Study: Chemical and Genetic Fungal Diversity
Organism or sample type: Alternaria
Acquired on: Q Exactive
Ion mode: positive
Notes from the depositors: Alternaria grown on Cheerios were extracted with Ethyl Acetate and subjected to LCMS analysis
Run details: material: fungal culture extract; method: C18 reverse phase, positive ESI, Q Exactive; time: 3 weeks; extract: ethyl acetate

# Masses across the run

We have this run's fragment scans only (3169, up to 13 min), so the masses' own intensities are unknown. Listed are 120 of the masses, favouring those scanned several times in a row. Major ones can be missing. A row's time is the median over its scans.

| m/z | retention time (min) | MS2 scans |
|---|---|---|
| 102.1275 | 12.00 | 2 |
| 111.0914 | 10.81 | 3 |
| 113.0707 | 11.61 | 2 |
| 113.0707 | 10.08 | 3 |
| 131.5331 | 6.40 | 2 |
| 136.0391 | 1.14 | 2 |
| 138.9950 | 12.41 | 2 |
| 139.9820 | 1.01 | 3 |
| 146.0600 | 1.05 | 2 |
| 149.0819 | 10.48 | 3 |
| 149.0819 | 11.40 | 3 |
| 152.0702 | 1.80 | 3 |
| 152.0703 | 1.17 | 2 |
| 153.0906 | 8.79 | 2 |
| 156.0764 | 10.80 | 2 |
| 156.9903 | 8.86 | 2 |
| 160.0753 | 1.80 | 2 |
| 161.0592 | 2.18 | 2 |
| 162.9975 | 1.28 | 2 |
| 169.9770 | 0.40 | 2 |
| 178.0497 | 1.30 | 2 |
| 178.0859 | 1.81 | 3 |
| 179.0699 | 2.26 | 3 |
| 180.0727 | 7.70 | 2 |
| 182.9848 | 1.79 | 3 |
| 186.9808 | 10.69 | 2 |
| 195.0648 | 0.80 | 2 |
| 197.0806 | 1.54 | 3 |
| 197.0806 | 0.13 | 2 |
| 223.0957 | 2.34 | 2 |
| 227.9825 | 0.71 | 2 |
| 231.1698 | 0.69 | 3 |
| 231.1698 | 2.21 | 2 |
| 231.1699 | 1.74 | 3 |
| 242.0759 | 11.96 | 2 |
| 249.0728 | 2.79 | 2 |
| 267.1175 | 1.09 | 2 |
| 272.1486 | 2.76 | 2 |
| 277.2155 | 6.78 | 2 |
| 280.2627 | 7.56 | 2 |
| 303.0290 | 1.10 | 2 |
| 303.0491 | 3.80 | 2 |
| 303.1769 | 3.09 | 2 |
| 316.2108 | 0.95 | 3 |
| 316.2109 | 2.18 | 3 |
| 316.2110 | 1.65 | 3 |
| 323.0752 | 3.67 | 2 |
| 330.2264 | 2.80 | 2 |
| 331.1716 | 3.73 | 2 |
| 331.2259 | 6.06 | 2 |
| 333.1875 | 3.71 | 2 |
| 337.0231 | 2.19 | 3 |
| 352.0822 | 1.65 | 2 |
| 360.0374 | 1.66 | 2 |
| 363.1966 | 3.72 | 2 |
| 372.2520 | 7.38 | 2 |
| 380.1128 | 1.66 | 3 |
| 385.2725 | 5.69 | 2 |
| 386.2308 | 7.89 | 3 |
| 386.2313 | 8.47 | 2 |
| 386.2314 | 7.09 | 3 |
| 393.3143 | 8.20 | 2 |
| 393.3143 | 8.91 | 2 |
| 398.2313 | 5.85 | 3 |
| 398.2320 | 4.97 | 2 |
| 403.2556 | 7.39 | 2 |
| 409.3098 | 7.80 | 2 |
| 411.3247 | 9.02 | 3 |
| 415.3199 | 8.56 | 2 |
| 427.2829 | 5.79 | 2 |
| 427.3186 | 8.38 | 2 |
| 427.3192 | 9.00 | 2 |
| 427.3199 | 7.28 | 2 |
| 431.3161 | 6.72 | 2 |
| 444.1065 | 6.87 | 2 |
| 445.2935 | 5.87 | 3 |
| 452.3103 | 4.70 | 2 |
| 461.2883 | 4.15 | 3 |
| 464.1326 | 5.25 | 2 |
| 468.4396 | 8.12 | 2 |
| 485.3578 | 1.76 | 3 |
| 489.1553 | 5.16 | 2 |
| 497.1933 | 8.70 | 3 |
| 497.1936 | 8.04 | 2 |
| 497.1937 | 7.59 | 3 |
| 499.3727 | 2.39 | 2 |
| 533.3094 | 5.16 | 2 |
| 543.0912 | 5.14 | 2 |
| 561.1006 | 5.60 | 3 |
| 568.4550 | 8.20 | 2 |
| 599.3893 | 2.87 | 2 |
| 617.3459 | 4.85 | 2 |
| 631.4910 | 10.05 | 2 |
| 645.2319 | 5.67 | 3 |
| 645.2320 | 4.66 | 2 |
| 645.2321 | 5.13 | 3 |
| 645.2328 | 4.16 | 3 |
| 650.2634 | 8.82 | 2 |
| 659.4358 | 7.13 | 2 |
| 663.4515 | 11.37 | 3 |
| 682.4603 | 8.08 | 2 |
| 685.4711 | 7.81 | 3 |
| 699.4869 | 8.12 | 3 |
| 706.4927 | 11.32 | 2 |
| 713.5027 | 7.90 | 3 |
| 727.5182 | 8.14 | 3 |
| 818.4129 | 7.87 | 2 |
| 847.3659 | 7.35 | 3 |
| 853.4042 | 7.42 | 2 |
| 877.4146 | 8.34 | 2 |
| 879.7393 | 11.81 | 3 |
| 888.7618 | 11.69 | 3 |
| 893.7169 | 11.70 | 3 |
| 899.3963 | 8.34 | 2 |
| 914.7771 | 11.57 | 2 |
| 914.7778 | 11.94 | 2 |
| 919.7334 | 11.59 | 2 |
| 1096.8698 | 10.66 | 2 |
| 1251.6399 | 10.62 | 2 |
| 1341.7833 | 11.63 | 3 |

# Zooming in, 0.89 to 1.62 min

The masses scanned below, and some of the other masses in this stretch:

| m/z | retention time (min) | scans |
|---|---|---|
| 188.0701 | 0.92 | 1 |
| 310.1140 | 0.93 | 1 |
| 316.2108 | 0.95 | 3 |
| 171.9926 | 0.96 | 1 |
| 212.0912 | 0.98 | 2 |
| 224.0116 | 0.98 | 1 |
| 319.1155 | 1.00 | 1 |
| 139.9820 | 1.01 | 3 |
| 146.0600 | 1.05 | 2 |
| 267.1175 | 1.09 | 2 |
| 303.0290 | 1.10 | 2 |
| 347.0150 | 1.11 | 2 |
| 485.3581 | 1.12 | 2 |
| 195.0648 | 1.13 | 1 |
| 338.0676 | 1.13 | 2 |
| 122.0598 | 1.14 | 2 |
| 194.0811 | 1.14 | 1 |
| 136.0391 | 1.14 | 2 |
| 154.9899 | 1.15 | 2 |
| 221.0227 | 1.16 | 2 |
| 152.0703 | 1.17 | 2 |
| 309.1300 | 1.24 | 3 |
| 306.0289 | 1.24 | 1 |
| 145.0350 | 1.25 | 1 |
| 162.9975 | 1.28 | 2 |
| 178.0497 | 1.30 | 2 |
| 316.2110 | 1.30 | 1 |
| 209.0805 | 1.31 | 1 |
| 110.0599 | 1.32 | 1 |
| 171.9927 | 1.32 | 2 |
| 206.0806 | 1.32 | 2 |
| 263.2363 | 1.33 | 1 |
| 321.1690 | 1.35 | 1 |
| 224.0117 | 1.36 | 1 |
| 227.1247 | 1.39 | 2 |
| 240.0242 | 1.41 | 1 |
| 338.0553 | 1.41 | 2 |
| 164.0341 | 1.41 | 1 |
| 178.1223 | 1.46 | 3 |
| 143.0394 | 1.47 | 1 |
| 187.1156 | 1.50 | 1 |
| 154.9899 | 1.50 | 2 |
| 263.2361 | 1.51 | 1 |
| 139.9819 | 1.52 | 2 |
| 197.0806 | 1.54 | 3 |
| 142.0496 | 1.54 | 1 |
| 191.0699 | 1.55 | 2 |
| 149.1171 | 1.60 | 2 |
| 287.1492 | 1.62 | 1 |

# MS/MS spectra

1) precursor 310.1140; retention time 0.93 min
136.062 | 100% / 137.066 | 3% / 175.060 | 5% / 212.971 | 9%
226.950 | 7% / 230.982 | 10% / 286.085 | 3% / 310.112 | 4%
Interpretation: Likely formula C12H15N5O5 ([M+H]+, ion C12H16N5O5+). Class: Purine nucleosides.
Possible structures for C12H15N5O5 [M+H]+ (probability): CC(=O)OCC1OC(n2cnc3c(N)ncnc32)C(O)C1O 36% | CC(=O)OC1C(O)C(CO)OC1n1cnc2c(N)ncnc21 12% | CC(=O)OC1C(CO)OC(n2cnc3c(N)ncnc32)C1O 4% | not listed 48%
Assigned peaks: m/z 136.062 C5H6N5+ | m/z 175.060 C7H11O5+ | m/z 310.112 C12H16N5O5+ (precursor)

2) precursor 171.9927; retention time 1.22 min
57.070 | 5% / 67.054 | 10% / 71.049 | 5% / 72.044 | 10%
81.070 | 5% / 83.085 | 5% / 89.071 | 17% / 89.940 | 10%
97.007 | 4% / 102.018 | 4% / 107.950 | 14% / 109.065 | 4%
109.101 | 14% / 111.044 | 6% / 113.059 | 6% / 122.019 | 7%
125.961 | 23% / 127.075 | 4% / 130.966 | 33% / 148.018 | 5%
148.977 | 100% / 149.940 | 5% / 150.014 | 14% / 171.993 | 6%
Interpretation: Likely inorganic or metal-containing ion.

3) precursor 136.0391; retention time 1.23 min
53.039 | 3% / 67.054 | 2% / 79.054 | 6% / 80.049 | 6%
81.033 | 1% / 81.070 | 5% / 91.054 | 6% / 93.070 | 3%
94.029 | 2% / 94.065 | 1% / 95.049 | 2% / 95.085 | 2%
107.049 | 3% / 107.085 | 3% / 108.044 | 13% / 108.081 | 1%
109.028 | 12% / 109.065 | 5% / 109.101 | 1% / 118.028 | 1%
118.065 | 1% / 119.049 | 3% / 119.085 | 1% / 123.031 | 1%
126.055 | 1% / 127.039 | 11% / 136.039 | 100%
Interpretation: Composition C7H6NO2+; not identified further.

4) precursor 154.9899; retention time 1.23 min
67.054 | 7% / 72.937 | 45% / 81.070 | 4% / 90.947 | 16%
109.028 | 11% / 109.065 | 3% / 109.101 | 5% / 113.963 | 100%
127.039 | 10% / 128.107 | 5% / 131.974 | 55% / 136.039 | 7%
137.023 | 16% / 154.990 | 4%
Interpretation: Likely inorganic or metal-containing ion.

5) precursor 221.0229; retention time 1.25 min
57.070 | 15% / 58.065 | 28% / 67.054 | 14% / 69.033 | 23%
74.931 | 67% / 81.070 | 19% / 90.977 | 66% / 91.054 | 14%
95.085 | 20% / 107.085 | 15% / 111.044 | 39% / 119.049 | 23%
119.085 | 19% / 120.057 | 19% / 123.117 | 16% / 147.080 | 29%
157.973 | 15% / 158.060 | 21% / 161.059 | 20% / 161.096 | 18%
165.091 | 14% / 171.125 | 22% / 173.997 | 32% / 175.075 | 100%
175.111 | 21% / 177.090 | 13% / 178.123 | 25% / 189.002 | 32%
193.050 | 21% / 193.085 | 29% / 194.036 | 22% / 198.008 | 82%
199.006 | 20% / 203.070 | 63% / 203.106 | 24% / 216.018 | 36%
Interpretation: Likely calcium adduct ion: CaC5H12N3O2Cl+.

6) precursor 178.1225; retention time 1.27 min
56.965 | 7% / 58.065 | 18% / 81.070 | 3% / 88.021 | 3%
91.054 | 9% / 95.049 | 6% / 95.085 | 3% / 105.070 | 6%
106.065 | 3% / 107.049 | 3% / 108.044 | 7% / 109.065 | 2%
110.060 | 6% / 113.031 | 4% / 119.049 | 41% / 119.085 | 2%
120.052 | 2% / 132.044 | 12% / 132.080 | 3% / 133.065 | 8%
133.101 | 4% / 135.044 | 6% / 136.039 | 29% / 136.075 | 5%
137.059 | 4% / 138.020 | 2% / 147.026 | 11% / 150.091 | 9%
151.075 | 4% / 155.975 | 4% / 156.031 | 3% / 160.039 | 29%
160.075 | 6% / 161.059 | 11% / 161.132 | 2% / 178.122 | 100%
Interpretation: Composition C11H16NO+; not identified further.

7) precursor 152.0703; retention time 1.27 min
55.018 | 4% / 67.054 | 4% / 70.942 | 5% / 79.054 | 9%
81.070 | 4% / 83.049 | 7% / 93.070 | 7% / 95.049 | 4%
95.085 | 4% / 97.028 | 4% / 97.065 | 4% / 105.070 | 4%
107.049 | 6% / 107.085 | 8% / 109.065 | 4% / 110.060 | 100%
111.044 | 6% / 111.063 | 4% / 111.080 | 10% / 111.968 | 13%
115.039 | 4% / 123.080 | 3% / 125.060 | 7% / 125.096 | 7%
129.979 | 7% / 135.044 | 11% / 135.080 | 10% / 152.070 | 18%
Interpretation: [M+H]+ of C8H9NO2; best candidate, uncertain: Acetaminophen, CC(=O)Nc1ccc(O)cc1.
Possible structures for C8H9NO2 [M+H]+ (probability): Acetaminophen, CC(=O)Nc1ccc(O)cc1 51% | 3-Acetamidophenol, CC(=O)Nc1cccc(O)c1 13% | N-(6-oxocyclohexa-1,4-dien-1-yl)acetamide, CC(=O)NC1=CCC=CC1=O 3% | not listed 33%
Assigned peaks: m/z 67.054 C5H7+ | m/z 79.054 C6H7+ | m/z 81.070 C6H9+ | m/z 83.049 C5H7O+ | m/z 93.070 C7H9+ | m/z 107.049 C7H7O+ | m/z 110.060 C6H8NO+ | m/z 111.044 C6H7O2+ | m/z 125.060 C7H9O2+ | m/z 135.044 C8H7O2+ | m/z 152.070 C8H10NO2+ (precursor)

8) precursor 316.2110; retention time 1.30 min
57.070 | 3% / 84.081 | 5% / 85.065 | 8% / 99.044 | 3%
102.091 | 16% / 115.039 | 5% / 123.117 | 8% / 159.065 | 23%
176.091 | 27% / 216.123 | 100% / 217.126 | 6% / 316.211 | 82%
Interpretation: [M+H]+ of C16H29NO5; best candidate, uncertain: COC(=O)CCC(=O)OCCN1C(C)(C)CC(O)CC1(C)C.
Possible structures for C16H29NO5 [M+H]+ (probability): COC(=O)CCC(=O)OCCN1C(C)(C)CC(O)CC1(C)C 66% | C=C(CC(=O)OC)OOCCN1C(C)(C)CC(O)CC1(C)C 6% | COC(=O)CCC(=O)OCCN1C(C)(C)CCC(O)C1(C)C 3% | not listed 25%
Assigned peaks: m/z 84.081 C5H10N+ | m/z 85.065 C5H9O+ | m/z 102.091 C5H12NO+ | m/z 115.039 C5H7O3+ | m/z 123.117 C9H15+ | m/z 159.065 C7H11O4+ | m/z 176.091 C7H14NO4+ | m/z 216.123 C10H18NO4+ | m/z 316.211 C16H30NO5+ (precursor)

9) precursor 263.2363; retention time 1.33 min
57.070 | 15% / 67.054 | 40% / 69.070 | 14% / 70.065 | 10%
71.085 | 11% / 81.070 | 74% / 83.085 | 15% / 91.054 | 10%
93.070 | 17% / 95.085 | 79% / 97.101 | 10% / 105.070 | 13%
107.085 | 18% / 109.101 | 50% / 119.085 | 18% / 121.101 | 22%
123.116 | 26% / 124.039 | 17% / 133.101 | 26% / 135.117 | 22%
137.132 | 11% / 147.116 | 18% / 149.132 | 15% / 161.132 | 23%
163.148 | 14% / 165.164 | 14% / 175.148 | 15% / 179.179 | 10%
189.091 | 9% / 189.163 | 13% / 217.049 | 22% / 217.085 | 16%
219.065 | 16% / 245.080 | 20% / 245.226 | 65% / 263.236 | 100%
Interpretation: Mass differences fit H2O to 245.226. Fragments with one fitting formula: 165.164 C12H21+, 163.148 C12H19+, 161.132 C12H17+, 149.132 C11H17+, 147.116 C11H15+, 137.132 C10H17+, 135.117 C10H15+, 133.101 C10H13+, 123.116 C9H15+, 121.101 C9H13+, 119.085 C9H11+, 109.101 C8H13+, 107.085 C8H11+, 105.070 C8H9+, 97.101 C7H13+, 95.085 C7H11+, 93.070 C7H9+, 91.054 C7H7+, 83.085 C6H11+, 81.070 C6H9+, 71.085 C5H11+, 69.070 C5H9+, 67.054 C5H7+, 57.070 C4H9+. Formula: undetermined. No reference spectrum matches.

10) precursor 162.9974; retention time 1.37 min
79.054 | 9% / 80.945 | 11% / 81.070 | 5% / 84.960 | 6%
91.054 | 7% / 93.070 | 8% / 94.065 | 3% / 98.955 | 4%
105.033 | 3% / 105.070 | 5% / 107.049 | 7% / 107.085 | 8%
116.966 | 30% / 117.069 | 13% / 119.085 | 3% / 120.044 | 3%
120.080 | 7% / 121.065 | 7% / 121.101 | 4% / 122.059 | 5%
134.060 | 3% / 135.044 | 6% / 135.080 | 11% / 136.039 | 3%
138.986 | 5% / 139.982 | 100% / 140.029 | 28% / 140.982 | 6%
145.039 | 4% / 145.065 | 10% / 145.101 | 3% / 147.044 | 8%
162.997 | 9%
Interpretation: Formula: undetermined. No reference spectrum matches.

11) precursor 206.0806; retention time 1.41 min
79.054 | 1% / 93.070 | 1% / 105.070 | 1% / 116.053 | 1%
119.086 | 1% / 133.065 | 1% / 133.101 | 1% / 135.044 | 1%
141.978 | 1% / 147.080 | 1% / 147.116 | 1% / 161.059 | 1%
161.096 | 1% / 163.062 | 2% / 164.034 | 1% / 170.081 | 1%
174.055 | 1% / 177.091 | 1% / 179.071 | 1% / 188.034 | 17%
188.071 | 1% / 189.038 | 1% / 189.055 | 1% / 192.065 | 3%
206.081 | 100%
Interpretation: Composition C11H12NO3+; not identified further.

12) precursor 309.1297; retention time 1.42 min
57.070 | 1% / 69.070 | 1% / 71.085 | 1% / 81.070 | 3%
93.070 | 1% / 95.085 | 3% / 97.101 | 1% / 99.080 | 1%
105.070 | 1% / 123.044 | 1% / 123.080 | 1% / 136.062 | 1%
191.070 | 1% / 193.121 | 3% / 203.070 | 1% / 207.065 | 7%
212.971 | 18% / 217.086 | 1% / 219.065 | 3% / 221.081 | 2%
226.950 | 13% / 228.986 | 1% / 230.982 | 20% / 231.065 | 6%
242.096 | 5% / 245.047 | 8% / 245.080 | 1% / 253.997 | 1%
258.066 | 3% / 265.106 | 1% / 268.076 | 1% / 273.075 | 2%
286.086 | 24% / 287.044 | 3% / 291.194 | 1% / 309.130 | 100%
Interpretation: Ion formula probably C14H22NaO6+. A better scan would help confirm this.

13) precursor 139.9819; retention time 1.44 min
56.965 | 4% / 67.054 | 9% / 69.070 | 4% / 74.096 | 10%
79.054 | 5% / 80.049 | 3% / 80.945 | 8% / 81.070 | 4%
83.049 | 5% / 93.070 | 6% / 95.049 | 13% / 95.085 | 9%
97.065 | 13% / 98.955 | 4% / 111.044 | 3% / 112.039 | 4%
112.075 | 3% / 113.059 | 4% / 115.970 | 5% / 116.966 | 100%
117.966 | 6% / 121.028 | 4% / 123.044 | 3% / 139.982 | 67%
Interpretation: Formula: undetermined. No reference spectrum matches.

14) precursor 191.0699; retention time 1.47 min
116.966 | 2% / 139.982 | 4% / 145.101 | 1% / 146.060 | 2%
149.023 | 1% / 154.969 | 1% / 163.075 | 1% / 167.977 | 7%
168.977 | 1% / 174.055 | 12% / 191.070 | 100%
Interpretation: Ion formula probably C11H11O3+. A better scan would help confirm this.

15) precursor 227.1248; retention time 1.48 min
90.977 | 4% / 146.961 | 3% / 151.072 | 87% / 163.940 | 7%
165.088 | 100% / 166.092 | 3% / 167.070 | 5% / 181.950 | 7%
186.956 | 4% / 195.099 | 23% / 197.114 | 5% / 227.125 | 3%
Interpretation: Ion formula probably C10H20NaO4+. The call may need more than this one scan.
Assigned peaks: m/z 151.072 C7H12NaO2+ | m/z 165.088 C8H14NaO2+ | m/z 195.099 C9H16NaO3+ | m/z 197.114 C9H18NaO3+ | m/z 227.125 C10H20NaO4+ (precursor)

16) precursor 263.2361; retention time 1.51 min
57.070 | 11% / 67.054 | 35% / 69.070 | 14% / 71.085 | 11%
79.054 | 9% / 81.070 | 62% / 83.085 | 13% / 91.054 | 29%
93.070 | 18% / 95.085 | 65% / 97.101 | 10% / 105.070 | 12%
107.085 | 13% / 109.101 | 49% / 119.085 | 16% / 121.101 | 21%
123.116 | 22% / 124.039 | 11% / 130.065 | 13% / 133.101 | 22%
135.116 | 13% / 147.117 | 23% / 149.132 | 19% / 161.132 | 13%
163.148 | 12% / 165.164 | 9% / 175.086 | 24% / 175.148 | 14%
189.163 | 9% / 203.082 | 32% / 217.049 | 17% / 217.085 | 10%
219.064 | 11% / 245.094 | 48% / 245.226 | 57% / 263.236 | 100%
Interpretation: Likely formula C18H32O2 ([M+H-H2O]+, ion C18H31O+). Class: Fatty Acyls.
Assigned peaks: m/z 57.070 C4H9+ | m/z 67.054 C5H7+ | m/z 69.070 C5H9+ | m/z 71.085 C5H11+ | m/z 79.054 C6H7+ | m/z 81.070 C6H9+ | m/z 83.085 C6H11+ | m/z 91.054 C7H7+ | m/z 93.070 C7H9+ | m/z 95.085 C7H11+ | m/z 97.101 C7H13+ | m/z 105.070 C8H9+ | m/z 107.085 C8H11+ | m/z 109.101 C8H13+ | m/z 119.085 C9H11+ | m/z 121.101 C9H13+ | m/z 123.116 C9H15+ | m/z 133.101 C10H13+ | m/z 135.116 C10H15+ | m/z 147.117 C11H15+ | m/z 149.132 C11H17+ | m/z 161.132 C12H17+ | m/z 163.148 C12H19+ | m/z 165.164 C12H21+ | m/z 175.148 C13H19+ | m/z 189.163 C14H21+ | m/z 245.226 C18H29+ | m/z 263.236 C18H31O+ (precursor)

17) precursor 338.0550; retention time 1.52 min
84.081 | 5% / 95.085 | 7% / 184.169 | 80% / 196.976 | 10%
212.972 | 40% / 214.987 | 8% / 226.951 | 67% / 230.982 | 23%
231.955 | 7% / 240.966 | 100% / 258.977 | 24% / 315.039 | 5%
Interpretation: Likely inorganic or metal-containing ion.

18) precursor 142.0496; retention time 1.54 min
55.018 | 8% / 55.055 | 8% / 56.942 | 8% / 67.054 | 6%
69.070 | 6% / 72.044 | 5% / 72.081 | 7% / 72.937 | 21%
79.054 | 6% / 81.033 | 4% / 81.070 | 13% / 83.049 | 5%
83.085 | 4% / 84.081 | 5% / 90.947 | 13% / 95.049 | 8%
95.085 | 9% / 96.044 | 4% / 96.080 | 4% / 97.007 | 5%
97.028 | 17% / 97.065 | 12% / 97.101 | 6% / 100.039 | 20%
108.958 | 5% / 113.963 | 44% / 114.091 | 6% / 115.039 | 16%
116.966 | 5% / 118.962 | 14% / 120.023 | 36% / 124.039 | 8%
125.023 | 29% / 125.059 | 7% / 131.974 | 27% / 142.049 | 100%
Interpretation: Composition C6H8NO3+; not identified further. A better scan would help confirm this.

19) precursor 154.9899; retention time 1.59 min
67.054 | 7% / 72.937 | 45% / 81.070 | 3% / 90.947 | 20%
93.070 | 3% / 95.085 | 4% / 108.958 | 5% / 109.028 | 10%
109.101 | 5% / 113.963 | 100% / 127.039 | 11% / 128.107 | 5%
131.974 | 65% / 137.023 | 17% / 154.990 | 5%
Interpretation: Likely inorganic or metal-containing ion.

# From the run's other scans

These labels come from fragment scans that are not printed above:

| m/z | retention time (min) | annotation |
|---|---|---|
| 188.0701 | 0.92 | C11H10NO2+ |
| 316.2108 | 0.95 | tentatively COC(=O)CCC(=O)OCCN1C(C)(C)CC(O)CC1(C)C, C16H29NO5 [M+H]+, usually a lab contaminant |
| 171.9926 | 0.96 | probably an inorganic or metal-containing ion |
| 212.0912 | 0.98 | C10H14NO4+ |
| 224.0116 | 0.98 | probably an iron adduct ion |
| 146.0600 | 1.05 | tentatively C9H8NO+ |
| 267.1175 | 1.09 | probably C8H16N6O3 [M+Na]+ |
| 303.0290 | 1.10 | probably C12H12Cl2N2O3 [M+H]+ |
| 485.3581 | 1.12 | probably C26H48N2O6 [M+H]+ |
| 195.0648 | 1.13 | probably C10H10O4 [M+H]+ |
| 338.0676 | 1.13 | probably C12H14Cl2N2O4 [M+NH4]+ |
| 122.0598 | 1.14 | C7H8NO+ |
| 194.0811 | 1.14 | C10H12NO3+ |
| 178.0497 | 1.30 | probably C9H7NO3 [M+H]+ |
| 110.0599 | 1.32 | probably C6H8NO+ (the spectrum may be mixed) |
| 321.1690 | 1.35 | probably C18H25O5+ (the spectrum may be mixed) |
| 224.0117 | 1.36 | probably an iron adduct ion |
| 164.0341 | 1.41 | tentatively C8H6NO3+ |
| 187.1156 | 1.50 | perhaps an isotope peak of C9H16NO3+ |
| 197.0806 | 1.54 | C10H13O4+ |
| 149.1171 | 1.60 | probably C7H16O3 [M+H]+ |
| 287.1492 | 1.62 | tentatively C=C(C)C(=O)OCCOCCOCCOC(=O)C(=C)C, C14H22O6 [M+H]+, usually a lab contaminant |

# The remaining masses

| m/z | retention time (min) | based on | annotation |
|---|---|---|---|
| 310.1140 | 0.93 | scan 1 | probably C12H15N5O5 [M+H]+ |
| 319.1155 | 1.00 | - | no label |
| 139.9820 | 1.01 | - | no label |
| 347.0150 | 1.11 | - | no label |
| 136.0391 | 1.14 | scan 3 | probably C7H6NO2+ |
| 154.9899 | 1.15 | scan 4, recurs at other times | probably an inorganic or metal-containing ion (perhaps background, or a peak's tail) |
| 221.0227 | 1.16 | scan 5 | probably a calcium adduct ion |
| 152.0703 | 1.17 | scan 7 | tentatively Acetaminophen, C8H9NO2 [M+H]+ |
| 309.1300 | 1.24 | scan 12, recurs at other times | tentatively C14H22NaO6+ (perhaps background, or a peak's tail) |
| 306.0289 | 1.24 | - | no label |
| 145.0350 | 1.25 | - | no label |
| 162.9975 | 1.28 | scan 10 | no label |
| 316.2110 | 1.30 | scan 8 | tentatively COC(=O)CCC(=O)OCCN1C(C)(C)CC(O)CC1(C)C, C16H29NO5 [M+H]+, usually a lab contaminant |
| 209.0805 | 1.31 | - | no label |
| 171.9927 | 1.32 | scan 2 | probably an inorganic or metal-containing ion |
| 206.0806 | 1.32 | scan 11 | probably C11H12NO3+ |
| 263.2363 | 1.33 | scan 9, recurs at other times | no label (perhaps background, or a peak's tail) |
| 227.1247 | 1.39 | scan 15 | tentatively C10H20NaO4+ |
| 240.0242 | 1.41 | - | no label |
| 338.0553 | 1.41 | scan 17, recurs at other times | probably an inorganic or metal-containing ion (perhaps background, or a peak's tail) |
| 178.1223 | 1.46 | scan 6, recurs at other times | probably C11H16NO+ (perhaps background, or a peak's tail) |
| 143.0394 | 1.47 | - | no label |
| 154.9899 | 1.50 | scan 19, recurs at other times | probably an inorganic or metal-containing ion (perhaps background, or a peak's tail) |
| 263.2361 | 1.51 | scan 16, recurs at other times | probably C18H32O2 [M+H-H2O]+ (perhaps background, or a peak's tail) |
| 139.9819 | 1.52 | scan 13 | no label |
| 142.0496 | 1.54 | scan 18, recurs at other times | probably C6H8NO3+ (perhaps background, or a peak's tail) |
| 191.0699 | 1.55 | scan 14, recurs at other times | tentatively C11H11O3+ (perhaps background, or a peak's tail) |